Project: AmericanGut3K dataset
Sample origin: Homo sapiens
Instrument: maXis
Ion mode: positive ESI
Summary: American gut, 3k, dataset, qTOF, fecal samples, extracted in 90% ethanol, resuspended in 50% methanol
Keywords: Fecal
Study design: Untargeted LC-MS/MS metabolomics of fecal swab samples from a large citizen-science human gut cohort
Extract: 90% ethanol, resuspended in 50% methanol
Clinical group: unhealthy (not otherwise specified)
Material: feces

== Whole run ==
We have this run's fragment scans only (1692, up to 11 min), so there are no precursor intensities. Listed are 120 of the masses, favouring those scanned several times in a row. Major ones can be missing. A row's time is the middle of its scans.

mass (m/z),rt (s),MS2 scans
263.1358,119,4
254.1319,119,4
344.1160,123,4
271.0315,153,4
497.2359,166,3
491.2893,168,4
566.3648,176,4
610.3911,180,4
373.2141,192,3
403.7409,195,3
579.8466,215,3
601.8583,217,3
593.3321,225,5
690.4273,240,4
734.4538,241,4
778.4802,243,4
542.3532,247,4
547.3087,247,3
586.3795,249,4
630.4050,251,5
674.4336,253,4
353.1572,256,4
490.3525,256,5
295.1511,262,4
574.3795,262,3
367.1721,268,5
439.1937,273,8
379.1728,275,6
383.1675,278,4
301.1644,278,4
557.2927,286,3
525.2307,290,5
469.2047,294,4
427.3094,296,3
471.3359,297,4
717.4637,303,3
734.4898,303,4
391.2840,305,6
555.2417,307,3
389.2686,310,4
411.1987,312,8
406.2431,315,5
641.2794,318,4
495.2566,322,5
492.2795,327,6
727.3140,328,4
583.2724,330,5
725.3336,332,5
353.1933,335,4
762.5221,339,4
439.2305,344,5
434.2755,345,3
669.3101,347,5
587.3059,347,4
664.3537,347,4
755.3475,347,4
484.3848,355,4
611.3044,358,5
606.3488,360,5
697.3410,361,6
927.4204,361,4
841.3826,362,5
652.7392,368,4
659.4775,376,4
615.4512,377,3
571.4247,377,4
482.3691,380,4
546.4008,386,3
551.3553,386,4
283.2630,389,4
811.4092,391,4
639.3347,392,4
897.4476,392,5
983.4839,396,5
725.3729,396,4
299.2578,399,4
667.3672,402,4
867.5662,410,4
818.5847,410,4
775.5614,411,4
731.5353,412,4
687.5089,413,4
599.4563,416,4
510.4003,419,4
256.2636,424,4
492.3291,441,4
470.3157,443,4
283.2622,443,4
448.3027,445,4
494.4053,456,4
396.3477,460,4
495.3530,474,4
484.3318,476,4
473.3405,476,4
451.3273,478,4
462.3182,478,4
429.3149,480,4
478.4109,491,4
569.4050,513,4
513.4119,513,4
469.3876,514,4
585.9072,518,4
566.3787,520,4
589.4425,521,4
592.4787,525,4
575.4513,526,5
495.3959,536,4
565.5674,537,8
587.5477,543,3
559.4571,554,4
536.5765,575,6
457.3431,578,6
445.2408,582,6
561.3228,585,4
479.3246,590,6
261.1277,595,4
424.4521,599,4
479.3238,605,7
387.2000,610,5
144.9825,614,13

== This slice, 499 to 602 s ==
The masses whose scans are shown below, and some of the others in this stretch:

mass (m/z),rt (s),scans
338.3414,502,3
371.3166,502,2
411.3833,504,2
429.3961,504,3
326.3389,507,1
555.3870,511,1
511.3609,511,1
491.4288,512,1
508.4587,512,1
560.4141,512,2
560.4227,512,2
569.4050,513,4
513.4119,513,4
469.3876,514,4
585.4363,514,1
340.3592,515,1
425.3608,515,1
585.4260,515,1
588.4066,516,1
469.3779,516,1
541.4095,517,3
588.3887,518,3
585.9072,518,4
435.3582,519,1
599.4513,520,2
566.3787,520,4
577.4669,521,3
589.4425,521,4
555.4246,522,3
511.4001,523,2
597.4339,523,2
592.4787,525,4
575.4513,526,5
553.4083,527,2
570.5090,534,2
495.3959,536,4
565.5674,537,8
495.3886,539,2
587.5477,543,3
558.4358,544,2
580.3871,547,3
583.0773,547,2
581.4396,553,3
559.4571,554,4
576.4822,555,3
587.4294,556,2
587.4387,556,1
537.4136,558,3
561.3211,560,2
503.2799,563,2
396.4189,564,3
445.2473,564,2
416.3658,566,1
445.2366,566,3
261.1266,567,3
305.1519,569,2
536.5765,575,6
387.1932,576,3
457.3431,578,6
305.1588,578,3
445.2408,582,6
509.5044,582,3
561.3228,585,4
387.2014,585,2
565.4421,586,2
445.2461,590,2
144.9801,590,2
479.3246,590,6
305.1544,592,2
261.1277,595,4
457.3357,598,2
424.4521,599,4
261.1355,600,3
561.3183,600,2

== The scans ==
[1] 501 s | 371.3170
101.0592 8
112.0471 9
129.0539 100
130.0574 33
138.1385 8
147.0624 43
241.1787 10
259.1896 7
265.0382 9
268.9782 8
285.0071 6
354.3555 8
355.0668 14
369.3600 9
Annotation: Tentative composition C22H43O4+. (p = 0.83).
Assigned peaks:
  259.1896 C14H27O4+
  241.1787 C14H25O3+
  129.0539 C6H9O3+
  101.0592 C5H9O2+

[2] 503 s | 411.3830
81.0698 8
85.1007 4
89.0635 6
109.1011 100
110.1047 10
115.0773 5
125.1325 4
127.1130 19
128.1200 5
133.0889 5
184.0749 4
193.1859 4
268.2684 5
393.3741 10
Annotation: C26H51O3+; most likely C26H50O3 as [M+H]+. No structure assigned. This scan alone may not settle the call. (p = 0.74).
Assigned peaks:
  393.3741 C26H49O2+
  125.1325 C9H17+
  109.1011 C8H13+
  85.1007 C6H13+
  81.0698 C6H9+
Ranked candidates for C26H50O3 [M+H]+:
  4-(oxolan-2-yl)butan-2-yl octadecanoate, CCCCCCCCCCCCCCCCCC(=O)OC(C)CCC1CCCO1 0.13
  not listed 0.87

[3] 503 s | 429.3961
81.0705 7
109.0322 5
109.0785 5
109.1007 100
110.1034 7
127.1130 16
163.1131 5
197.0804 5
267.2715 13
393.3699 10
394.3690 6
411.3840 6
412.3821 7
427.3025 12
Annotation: Tentative composition C26H53O4+. This scan alone may not settle the call. (p = 0.88).
Assigned peaks:
  411.3840 C26H51O3+
  393.3699 C26H49O2+
  109.1007 C8H13+
  81.0705 C6H9+

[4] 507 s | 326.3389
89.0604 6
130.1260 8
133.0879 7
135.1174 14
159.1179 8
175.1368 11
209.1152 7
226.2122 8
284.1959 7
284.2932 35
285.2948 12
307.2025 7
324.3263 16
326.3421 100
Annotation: Small ions: 89.0604 C4H9O2+. Often a marker: 89.0604 (polyethylene glycol unit); isomers are possible. Formula: undetermined. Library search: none.

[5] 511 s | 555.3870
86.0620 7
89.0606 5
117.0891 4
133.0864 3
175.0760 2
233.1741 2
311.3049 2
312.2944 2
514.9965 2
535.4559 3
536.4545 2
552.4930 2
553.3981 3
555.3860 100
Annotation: Composition C29H56NaO8+; not identified further. Another ion of the same compound would help confirm this.

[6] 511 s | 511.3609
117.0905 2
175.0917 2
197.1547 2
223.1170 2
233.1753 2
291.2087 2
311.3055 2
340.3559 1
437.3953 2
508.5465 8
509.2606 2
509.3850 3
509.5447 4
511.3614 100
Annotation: Tentative composition C27H52NaO7+. Another ion of the same compound would help confirm this.

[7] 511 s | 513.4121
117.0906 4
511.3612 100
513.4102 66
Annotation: Tentative composition C28H58NaO6+. Another ion of the same compound would help confirm this. Some main peaks are unassigned, so the spectrum may be mixed.

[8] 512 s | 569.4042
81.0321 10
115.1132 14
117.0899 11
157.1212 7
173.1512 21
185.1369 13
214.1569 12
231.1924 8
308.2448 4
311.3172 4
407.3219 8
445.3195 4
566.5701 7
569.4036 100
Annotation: Tentative composition C30H58NaO8+. This scan alone may not settle the call.

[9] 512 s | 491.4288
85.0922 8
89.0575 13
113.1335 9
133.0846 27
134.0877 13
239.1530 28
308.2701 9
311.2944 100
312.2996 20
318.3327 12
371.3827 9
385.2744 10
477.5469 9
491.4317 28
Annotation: Composition C28H59O6+; not identified further. This scan alone may not settle the call. Some main peaks are unassigned, so the spectrum may be mixed.

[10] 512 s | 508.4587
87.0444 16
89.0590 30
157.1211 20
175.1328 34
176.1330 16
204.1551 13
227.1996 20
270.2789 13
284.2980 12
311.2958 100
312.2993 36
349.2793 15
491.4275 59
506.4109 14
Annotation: C28H62NO6+; most likely C28H58O6 as [M+NH4]+. No structure assigned. This scan alone may not settle the call. (p = 0.87).
Assigned peaks:
  491.4275 C28H59O6+
  270.2789 C17H36NO+
  227.1996 C14H27O2+
  175.1328 C9H19O3+
  157.1211 C9H17O2+
  87.0444 C4H7O2+
Ranked candidates for C28H58O6 [M+NH4]+:
  2-[2-[2-[2-(2-octadecoxyethoxy)ethoxy]ethoxy]ethoxy]ethanol, CCCCCCCCCCCCCCCCCCOCCOCCOCCOCCOCCO 0.36
  not listed 0.64

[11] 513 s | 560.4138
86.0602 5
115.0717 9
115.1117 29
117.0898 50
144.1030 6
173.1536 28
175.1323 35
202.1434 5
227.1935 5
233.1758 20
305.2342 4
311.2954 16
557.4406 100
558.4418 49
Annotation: Tentative composition C37H54NO3+. This scan alone may not settle the call. (p = 0.52).
Assigned peaks:
  311.2954 C20H39O2+
  233.1758 C15H23NO+•
  202.1434 C10H20NO3+
  175.1323 C9H19O3+
  173.1536 C10H21O2+
  117.0898 C6H13O2+
  115.1117 C7H15O+
  86.0602 C4H8NO+

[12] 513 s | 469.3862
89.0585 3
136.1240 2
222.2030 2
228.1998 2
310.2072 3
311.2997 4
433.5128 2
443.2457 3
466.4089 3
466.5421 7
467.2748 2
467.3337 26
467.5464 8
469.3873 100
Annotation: Tentative composition C26H54NaO5+. Another ion of the same compound would help confirm this.

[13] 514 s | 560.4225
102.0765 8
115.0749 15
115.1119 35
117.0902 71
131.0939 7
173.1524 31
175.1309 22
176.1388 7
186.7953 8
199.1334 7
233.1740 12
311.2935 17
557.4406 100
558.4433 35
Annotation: Small ions: 115.1119 C7H15O+. Formula: undetermined. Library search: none.

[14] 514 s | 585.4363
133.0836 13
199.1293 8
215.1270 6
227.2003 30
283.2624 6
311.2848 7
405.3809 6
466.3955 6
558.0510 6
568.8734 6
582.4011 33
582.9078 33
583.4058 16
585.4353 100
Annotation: Tentative composition C33H61O8+. This scan alone may not settle the call.

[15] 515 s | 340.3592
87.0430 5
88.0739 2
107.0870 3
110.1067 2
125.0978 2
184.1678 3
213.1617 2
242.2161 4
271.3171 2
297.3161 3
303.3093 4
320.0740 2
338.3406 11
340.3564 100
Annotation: Tentative composition C22H46NO+. This scan alone may not settle the call.

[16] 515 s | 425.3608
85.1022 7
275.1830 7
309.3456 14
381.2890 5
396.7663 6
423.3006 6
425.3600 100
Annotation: Tentative composition C26H49O4+. This scan alone may not settle the call.

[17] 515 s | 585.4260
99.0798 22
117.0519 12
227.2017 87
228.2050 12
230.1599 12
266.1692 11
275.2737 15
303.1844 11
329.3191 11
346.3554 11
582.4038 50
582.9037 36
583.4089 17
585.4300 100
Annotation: Tentative composition C40H57O3+. This scan alone may not settle the call.

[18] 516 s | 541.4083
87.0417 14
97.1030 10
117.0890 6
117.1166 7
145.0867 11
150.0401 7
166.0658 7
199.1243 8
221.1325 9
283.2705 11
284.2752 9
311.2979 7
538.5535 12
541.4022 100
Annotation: Small ions: 166.0658 C12H8N+. Formula: undetermined. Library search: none.

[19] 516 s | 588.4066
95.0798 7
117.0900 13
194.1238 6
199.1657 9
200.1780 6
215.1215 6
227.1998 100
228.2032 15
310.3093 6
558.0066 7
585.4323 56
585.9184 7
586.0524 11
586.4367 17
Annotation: Tentative composition C31H58NO9+. This scan alone may not settle the call. (p = 0.70).
Assigned peaks:
  310.3093 C20H40NO+
  227.1998 C14H27O2+
  117.0900 C6H13O2+

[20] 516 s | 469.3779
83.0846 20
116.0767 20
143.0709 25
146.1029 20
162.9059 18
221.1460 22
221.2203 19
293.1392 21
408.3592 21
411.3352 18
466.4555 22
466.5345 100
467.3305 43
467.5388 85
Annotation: Small ions: 143.0709 C7H11O3+, 83.0846 C6H11+. Formula: undetermined. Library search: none.

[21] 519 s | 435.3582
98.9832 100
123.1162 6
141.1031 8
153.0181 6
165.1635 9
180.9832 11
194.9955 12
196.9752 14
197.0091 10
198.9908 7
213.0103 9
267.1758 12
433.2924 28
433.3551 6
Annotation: [M+H]+ of C24H51O4P; best candidate, uncertain: Tris(2-ethylhexyl)phosphate, CCCCC(CC)COP(=O)(OCC(CC)CCCC)OCC(CC)CCCC. (p = 0.62). Class: Organic phosphoric acids and derivatives.
Assigned peaks:
  165.1635 C12H21+
  123.1162 C9H15+
  98.9832 H4O4P+
Ranked candidates for C24H51O4P [M+H]+:
  Tris(2-ethylhexyl)phosphate, CCCCC(CC)COP(=O)(OCC(CC)CCCC)OCC(CC)CCCC 0.62
  dodecyl dihexyl phosphate, CCCCCCCCCCCCOP(=O)(OCCCCCC)OCCCCCC 0.08
  trioctyl phosphate, CCCCCCCCOP(=O)(OCCCCCCCC)OCCCCCCCC 0.06
  didodecyl hydrogen phosphate, CCCCCCCCCCCCOP(=O)(O)OCCCCCCCCCCCC 0.03
  not listed 0.21

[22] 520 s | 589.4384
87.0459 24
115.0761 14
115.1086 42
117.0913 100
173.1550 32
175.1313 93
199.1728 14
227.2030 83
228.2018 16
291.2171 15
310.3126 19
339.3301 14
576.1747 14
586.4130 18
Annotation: Small ions: 117.0913 C6H13O2+, 115.0761 C6H11O2+. Formula: undetermined. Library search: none.

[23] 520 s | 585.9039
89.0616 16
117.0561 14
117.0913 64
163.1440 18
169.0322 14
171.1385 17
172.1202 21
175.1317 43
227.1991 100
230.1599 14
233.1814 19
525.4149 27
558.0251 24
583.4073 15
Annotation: Small ions: 171.1385 C10H19O2+, 117.0913 C6H13O2+. Formula: undetermined. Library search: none.

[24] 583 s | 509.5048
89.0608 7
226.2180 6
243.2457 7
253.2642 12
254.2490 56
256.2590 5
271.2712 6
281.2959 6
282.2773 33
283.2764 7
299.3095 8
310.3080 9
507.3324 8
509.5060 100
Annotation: Tentative composition C32H65N2O2+. This scan alone may not settle the call.

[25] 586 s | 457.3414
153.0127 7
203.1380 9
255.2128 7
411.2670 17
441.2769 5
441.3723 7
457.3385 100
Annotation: Tentative composition C28H45N2O3+.

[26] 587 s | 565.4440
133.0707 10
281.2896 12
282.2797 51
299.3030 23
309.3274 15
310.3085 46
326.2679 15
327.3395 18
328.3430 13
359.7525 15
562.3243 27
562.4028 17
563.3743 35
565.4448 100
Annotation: Tentative composition C32H62NaO6+. Another ion of the same compound would help confirm this. Some main peaks are unassigned, so the spectrum may be mixed.

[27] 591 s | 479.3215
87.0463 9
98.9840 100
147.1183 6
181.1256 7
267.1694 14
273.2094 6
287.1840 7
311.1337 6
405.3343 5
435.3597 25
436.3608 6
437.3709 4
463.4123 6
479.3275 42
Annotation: Tentative composition C28H47O4S+. This scan alone may not settle the call. Some main peaks are unassigned, so the spectrum may be mixed.

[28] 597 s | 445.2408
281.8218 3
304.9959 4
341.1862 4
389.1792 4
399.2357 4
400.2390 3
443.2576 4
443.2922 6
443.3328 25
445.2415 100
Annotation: Neutral losses: CH2O2 to 399.2357, C4H8 to 389.1792. Formula: undetermined. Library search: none.

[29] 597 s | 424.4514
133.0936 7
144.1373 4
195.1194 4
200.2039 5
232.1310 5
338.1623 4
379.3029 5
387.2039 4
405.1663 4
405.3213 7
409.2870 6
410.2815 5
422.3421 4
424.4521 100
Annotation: Tentative composition C28H58NO+. This scan alone may not settle the call.

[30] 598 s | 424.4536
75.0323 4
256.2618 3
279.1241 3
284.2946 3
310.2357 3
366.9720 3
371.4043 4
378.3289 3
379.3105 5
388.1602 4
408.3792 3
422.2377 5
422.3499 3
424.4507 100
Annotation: Tentative composition C28H58NO+. This scan alone may not settle the call.

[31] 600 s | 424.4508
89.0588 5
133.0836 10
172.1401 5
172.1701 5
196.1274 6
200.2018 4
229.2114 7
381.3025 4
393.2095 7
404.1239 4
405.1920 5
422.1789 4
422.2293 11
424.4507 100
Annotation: Tentative composition C28H58NO+. This scan alone may not settle the call.

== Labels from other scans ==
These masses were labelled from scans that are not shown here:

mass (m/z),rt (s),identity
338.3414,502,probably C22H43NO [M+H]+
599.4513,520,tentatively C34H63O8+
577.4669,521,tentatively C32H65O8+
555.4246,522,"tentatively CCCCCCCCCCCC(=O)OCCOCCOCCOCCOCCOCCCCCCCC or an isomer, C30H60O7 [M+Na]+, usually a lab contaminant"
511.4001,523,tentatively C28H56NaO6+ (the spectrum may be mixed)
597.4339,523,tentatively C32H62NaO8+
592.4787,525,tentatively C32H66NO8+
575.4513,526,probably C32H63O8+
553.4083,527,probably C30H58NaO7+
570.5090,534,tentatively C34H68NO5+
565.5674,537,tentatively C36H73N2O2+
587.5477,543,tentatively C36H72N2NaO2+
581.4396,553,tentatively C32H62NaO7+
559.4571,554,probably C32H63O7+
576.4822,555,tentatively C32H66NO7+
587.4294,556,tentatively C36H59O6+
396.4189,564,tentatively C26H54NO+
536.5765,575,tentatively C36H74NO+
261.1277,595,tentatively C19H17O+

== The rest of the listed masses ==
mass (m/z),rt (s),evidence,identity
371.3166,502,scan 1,tentatively C22H43O4+
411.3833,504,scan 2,probably C26H50O3 [M+H]+
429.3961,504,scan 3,tentatively C26H53O4+
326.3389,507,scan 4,unlabelled
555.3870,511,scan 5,probably C29H56NaO8+
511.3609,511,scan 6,tentatively C27H52NaO7+
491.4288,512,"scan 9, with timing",probably [M+H]+ of the molecule that gives 508.4587 (C28H58O6)
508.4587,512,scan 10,probably C28H58O6 [M+NH4]+
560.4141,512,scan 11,tentatively C37H54NO3+
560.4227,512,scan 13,unlabelled
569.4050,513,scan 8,tentatively C30H58NaO8+
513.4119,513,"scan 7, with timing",probably [M+Na]+ of the molecule that gives 508.4587 (C28H58O6)
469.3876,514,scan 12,tentatively C26H54NaO5+
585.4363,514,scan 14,tentatively C33H61O8+
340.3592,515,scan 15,tentatively C22H46NO+
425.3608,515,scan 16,tentatively C26H49O4+
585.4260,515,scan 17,tentatively C40H57O3+
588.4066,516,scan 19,tentatively C31H58NO9+
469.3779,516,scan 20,unlabelled
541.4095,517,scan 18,unlabelled
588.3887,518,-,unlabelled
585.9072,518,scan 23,unlabelled
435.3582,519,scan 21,"tentatively Tris(2-ethylhexyl)phosphate, C24H51O4P [M+H]+, usually a lab contaminant"
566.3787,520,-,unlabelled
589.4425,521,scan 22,unlabelled
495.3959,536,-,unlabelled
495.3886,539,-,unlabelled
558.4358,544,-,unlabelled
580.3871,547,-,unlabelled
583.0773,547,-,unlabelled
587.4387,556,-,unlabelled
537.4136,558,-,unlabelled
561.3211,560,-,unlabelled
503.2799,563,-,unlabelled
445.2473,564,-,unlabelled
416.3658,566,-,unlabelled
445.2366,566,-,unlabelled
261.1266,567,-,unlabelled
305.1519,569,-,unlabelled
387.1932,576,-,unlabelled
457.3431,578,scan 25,tentatively C28H45N2O3+
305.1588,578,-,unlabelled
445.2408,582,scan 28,unlabelled
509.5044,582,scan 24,tentatively C32H65N2O2+
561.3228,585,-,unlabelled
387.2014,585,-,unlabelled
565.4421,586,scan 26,tentatively C32H62NaO6+ (the spectrum may be mixed)
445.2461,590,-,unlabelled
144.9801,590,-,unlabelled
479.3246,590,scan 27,tentatively C28H47O4S+ (the spectrum may be mixed)
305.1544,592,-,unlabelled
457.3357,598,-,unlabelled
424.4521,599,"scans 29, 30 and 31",tentatively C28H58NO+
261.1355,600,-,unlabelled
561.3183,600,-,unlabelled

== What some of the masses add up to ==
- At 512 s, 3 masses probably come from one molecule, C28H58O6: 508.4587 [M+NH4]+, 491.4288 [M+H]+ and 513.4119 [M+Na]+.